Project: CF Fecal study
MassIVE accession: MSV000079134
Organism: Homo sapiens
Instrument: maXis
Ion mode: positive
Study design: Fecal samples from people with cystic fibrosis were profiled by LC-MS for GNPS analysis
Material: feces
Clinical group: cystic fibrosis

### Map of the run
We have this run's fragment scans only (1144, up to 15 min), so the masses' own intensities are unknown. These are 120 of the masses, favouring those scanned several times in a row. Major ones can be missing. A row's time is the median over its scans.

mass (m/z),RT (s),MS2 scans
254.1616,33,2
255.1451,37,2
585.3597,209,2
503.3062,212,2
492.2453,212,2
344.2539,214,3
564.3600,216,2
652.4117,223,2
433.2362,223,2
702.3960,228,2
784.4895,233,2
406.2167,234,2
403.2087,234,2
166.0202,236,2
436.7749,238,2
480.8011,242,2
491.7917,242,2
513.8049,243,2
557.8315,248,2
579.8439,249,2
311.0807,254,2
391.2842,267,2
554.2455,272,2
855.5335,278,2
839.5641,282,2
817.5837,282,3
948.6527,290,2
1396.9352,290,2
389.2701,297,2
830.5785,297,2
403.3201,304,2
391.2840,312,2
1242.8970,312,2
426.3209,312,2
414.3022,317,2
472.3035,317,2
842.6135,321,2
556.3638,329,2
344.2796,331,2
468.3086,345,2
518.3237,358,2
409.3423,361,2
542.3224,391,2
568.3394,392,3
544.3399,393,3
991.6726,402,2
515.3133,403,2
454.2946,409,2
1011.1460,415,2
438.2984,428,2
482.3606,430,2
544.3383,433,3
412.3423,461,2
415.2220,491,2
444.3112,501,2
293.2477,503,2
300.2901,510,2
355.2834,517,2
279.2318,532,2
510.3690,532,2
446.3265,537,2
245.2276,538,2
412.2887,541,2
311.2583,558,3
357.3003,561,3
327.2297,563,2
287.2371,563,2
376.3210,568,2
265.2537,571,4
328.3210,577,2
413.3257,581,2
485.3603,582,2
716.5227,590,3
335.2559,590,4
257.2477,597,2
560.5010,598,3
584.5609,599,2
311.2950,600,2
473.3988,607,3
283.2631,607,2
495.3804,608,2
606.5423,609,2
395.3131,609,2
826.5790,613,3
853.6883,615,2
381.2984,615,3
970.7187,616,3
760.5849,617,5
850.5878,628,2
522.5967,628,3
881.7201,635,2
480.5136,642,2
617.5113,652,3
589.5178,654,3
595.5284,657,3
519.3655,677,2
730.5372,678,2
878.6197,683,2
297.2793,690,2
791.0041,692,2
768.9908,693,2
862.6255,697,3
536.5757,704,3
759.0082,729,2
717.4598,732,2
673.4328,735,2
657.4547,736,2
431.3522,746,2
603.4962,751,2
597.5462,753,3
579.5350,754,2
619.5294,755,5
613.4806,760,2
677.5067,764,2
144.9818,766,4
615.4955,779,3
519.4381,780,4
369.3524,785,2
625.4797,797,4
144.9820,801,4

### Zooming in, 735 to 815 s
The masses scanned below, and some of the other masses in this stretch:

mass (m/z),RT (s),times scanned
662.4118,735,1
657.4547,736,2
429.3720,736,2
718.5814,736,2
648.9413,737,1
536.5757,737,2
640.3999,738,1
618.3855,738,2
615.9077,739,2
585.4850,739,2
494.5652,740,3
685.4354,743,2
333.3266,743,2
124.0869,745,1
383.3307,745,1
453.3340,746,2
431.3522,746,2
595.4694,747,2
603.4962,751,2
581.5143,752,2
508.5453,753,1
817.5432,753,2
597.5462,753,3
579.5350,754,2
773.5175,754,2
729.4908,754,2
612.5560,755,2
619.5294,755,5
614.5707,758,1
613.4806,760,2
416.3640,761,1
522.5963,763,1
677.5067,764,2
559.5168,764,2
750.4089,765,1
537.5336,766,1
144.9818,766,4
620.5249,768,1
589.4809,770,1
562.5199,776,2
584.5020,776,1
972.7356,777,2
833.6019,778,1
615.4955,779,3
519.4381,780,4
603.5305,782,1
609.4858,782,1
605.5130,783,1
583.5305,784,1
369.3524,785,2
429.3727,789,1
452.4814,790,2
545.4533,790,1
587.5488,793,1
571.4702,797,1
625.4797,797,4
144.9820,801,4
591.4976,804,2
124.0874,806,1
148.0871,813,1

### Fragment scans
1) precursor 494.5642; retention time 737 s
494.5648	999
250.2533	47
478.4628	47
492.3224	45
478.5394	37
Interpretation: Best ion formula, uncertain: C34H72N+. This scan alone may not settle the call.

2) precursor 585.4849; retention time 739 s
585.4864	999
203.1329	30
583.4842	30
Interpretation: Composition C36H66NaO4+; not identified further. This ion alone may not settle the call.

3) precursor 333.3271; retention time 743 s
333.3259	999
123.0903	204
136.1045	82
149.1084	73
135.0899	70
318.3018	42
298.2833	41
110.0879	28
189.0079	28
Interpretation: Composition C22H41N2+; not identified further. This scan alone may not settle the call.

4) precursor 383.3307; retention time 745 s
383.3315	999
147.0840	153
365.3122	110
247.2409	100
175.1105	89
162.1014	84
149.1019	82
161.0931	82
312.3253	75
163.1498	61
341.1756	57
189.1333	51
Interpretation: Best ion formula, uncertain: C27H43O+. This scan alone may not settle the call.

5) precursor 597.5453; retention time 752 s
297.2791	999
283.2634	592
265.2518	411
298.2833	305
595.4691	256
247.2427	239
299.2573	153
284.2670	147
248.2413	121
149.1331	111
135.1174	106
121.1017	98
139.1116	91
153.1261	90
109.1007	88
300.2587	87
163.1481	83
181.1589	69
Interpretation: C37H73O5+; most likely C37H72O5 as [M+H]+. No structure assigned. (p = 0.89). Class: Fatty Acyls.
Chance of each structure for C37H72O5 [M+H]+: (18-methoxy-18-oxooctadecan-7-yl) 12-hydroxyoctadecanoate, CCCCCCC(O)CCCCCCCCCCC(=O)OC(CCCCCC)CCCCCCCCCCC(=O)OC: 0.10 | CCCCCCCCC(CCCCCCCCC(=O)OC)OC(=O)CCCCCCCCCCC(O)CCCCCC (in silico): 0.03 | other: 0.87
Peaks: 109.1007: C8H13+ | 121.1017: C9H13+ | 135.1174: C10H15+ | 139.1116: C9H15O+ | 149.1331: C11H17+ | 153.1261: C10H17O+ | 163.1481: C12H19+ | 181.1589: C12H21O+ | 247.2427: C18H31+ | 265.2518: C18H33O+ | 283.2634: C18H35O2+ | 297.2791: C19H37O2+ | 299.2573: C18H35O3+

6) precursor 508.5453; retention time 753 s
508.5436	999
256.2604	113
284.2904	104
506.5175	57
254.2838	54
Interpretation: Best ion formula, uncertain: C34H70NO+.

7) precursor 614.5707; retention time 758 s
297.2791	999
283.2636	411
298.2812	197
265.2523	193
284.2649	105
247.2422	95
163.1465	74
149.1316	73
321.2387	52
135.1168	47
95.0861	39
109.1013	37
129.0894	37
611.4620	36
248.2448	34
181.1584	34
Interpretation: Comes out with scan 5, and together they fit one molecule, C37H72O5, as [M+H]+ there and [M+NH4]+ here. Tentatively (18-methoxy-18-oxooctadecan-7-yl) 12-hydroxyoctadecanoate, CCCCCCC(O)CCCCCCCCCCC(=O)OC(CCCCCC)CCCCCCCCCCC(=O)OC or a related isomer (C37H72O5, [M+NH4]+). (p = 0.52). Class: Fatty Acyls.
Chance of each structure for C37H72O5 [M+NH4]+: (18-methoxy-18-oxooctadecan-7-yl) 12-hydroxyoctadecanoate, CCCCCCC(O)CCCCCCCCCCC(=O)OC(CCCCCC)CCCCCCCCCCC(=O)OC: 0.18 | other: 0.82
Peaks: 135.1168: C10H15+ | 149.1316: C11H17+ | 247.2422: C18H31+ | 265.2523: C18H33O+ | 283.2636: C18H35O2+ | 297.2791: C19H37O2+

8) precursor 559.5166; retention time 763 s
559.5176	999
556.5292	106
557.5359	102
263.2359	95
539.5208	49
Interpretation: Likely inorganic or metal-containing ion. (p = 0.80)

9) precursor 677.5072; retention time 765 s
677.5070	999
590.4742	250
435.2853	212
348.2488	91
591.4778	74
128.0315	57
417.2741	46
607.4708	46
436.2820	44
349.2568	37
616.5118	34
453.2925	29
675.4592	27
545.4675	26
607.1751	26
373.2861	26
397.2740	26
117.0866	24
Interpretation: Best ion formula, uncertain: C37H70N2NaO7+. This scan alone may not settle the call.

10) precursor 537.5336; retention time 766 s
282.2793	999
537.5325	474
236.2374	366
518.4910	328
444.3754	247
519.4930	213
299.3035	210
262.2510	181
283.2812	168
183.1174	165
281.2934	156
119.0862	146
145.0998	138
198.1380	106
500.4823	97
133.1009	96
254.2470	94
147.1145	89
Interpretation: Best ion formula, uncertain: C34H69N2O2+. This scan alone may not settle the call. (p = 0.74).
Chance of each structure for C34H68N2O2 [M+H]+: N-[2-(hexadecanoylamino)ethyl]hexadecanamide, CCCCCCCCCCCCCCCC(=O)NCCNC(=O)CCCCCCCCCCCCCCC: 0.41 | other: 0.59
Peaks: 119.0862: C9H11+ | 133.1009: C10H13+ | 236.2374: C16H30N+ | 254.2470: C16H32NO+ | 262.2510: C18H32N+ | 281.2934: C18H37N2+ | 282.2793: C18H36NO+ | 299.3035: C18H39N2O+ | 537.5325: C34H69N2O2+ (precursor)

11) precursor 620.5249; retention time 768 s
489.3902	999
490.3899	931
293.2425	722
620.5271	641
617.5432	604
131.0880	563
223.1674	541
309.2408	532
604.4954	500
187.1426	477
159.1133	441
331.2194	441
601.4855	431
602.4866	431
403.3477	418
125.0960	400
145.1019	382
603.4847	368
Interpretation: Best ion formula, uncertain: C38H70NO5+.

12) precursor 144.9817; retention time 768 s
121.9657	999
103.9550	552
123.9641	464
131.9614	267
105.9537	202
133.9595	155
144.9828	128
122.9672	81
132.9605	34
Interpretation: Likely inorganic or metal-containing ion. (p = 0.80)

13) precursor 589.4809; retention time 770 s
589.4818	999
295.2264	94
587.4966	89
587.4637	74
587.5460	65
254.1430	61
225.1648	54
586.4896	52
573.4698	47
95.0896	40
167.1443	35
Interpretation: Composition C35H66NaO5+; not identified further. This scan alone may not settle the call.

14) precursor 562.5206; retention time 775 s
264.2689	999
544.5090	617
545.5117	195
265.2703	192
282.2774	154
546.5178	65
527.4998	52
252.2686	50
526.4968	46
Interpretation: ceramide; Cer 18:1;O2/18:2; C36H67NO3; [M+H]+.
Peaks: 252.2686: C17H34N+ | 264.2689: C18H34N+ | 282.2774: C18H36NO+ | 526.4968: C36H64NO+ loss of 2 H2O | 544.5090: C36H66NO2+ loss of H2O

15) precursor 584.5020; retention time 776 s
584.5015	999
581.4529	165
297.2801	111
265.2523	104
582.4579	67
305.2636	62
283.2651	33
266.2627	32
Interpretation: Comes out with scan 14, and the two masses fit one molecule, C36H67NO3, as [M+H]+ there and [M+Na]+ here. That would make the ion C36H67NNaO3+.

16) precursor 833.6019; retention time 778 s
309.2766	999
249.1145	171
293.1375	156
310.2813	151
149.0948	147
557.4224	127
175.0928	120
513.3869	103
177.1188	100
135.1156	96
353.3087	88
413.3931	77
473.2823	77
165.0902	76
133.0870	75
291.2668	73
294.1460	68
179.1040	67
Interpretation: Best ion formula, uncertain: C44H86N2O10P+. (p = 0.76). Class: Glycerophospholipids.
Peaks: 135.1156: C10H15+ | 149.0948: C10H13O+ | 165.0902: C10H13O2+ | 291.2668: C20H35O+ | 293.1375: C16H21O5+ | 294.1460: C12H25NO5P+ | 309.2766: C20H37O2+ | 513.3869: C28H53N2O6+

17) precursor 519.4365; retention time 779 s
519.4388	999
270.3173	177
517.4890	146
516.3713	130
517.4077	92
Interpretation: Best ion formula, uncertain: C31H60NaO4+. This ion alone may not settle the call.

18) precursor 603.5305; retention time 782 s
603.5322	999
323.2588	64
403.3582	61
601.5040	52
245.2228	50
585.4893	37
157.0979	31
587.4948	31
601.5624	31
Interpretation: Best ion formula, uncertain: C37H72NaO4+. This ion alone may not settle the call.

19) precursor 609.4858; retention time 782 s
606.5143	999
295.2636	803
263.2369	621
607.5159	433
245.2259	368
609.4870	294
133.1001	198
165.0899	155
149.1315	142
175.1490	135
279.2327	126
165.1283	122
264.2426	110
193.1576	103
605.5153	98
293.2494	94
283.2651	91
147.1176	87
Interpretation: Small ions: 149.1315 C11H17+, 133.1001 C10H13+. Formula: undetermined. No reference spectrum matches.

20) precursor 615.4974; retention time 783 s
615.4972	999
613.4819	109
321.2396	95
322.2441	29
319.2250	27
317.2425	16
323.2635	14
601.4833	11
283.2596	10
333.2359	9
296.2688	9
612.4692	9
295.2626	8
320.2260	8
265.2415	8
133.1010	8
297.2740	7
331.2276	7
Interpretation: Best ion formula, uncertain: C39H67O5+. This scan alone may not settle the call.

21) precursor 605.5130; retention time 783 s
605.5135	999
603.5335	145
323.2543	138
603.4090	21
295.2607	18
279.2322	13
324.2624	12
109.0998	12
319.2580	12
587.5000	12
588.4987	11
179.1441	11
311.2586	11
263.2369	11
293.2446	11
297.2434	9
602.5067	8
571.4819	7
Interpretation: Composition C36H70NaO5+; not identified further. This ion alone may not settle the call.

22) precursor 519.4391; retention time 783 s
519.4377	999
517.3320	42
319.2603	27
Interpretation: Composition C31H60NaO4+; not identified further. This ion alone may not settle the call.

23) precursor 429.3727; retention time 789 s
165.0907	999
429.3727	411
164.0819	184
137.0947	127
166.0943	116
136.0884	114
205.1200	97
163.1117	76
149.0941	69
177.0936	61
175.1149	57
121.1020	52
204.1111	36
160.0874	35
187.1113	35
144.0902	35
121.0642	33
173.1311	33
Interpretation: Composition C29H49O2+; not identified further. (p = 0.99).
Peaks: 136.0884: C9H12O+• | 163.1117: C11H15O+ | 164.0819: C10H12O2+• | 165.0907: C10H13O2+ | 429.3727: C29H49O2+ (precursor)

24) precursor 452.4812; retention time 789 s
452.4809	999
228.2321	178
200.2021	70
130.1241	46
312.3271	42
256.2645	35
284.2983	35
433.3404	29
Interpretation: C30H62NO+; most likely C30H61NO as [M+H]+. No structure assigned. This scan alone may not settle the call. (p = 0.73).
Chance of each structure for C30H61NO [M+H]+: N-hexadecyltetradecanamide, CCCCCCCCCCCCCCCCNC(=O)CCCCCCCCCCCCC: 0.20 | N-octadecyldodecanamide, CCCCCCCCCCCCCCCCCCNC(=O)CCCCCCCCCCC: 0.14 | N-tetradecylhexadecanamide, CCCCCCCCCCCCCCCC(=O)NCCCCCCCCCCCCCC: 0.09 | N-dodecyloctadecanamide, CCCCCCCCCCCCCCCCCC(=O)NCCCCCCCCCCCC: 0.08 | other: 0.49
Peaks: 228.2321: C14H30NO+ | 312.3271: C20H42NO+ | 452.4809: C30H62NO+ (precursor)

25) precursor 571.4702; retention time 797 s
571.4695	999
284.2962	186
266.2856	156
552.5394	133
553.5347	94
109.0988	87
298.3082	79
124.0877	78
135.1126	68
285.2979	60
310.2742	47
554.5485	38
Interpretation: Composition C35H64NaO4+; not identified further. This ion alone may not settle the call.

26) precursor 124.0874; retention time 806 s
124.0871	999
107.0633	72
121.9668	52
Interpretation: Best ion formula, uncertain: C6H10N3+. This scan alone may not settle the call.

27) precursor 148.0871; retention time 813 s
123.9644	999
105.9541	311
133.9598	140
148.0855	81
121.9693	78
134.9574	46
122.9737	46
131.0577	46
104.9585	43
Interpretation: Likely inorganic or metal-containing ion. (p = 0.80)

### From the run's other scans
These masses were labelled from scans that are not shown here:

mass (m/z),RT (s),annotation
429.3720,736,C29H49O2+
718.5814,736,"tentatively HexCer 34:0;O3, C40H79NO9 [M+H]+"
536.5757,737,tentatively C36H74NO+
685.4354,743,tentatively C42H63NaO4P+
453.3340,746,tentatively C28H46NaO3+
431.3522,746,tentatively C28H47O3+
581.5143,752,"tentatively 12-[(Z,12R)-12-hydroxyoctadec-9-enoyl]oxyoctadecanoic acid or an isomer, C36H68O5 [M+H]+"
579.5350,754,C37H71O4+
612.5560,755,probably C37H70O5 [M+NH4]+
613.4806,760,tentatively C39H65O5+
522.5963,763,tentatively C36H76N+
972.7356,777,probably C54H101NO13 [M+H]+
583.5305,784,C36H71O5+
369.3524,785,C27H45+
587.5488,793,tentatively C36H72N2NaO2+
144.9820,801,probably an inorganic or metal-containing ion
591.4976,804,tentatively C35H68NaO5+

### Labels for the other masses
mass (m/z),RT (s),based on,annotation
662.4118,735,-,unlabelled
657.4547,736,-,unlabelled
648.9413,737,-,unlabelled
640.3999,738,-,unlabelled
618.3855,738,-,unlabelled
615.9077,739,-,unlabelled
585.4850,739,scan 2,probably C36H66NaO4+
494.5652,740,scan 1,tentatively C34H72N+
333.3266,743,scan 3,probably C22H41N2+
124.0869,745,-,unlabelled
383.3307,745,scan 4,tentatively C27H43O+
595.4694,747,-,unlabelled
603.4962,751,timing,probably [M+Na]+ of the molecule that gives 581.5143 (C36H68O5)
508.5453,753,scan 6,tentatively C34H70NO+
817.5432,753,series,"probably a PEG-type polymer or detergent, one of a series with steps of C2H4O"
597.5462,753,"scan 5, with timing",probably [M+H]+ of the molecule that gives 614.5707 (C37H72O5)
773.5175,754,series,"probably a PEG-type polymer or detergent, one of a series with steps of C2H4O"
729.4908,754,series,"probably a PEG-type polymer or detergent, one of a series with steps of C2H4O"
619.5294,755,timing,probably [M+Na]+ of the molecule that gives 614.5707 (C37H72O5)
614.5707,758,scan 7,"tentatively (18-methoxy-18-oxooctadecan-7-yl) 12-hydroxyoctadecanoate or an isomer, C37H72O5 [M+NH4]+"
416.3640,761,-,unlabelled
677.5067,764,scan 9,tentatively C37H70N2NaO7+
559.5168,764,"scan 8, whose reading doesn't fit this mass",unlabelled
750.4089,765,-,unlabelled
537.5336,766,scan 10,tentatively C34H69N2O2+
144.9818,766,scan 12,probably an inorganic or metal-containing ion
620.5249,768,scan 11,tentatively C38H70NO5+
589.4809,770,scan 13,probably C35H66NaO5+
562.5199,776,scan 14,"Cer 18:1;O2/18:2, C36H67NO3 [M+H]+"
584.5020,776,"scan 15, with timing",probably [M+Na]+ of the molecule that gives 562.5199 (Cer 18:1;O2/18:2)
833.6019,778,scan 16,tentatively C44H86N2O10P+
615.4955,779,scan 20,tentatively C39H67O5+
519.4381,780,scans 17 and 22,tentatively C31H60NaO4+
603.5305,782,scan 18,tentatively C37H72NaO4+
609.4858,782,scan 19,unlabelled
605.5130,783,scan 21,probably C36H70NaO5+
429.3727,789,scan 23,C29H49O2+
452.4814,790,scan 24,probably C30H61NO [M+H]+
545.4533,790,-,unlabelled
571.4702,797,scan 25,probably C35H64NaO4+
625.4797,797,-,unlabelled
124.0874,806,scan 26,tentatively C6H10N3+
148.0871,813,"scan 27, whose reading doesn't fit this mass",unlabelled

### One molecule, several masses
- At 752 s, 2 masses probably come from one molecule, tentatively 12-[(Z,12R)-12-hydroxyoctadec-9-enoyl]oxyoctadecanoic acid or an isomer (C36H68O5): 581.5143 [M+H]+ and 603.4962 [M+Na]+.
- At 758 s, 3 masses probably come from one molecule, tentatively (18-methoxy-18-oxooctadecan-7-yl) 12-hydroxyoctadecanoate or an isomer (C37H72O5): 614.5707 [M+NH4]+, 597.5462 [M+H]+ and 619.5294 [M+Na]+.
- At 776 s, 2 masses probably come from one molecule, Cer 18:1;O2/18:2 (C36H67NO3): 562.5199 [M+H]+ and 584.5020 [M+Na]+.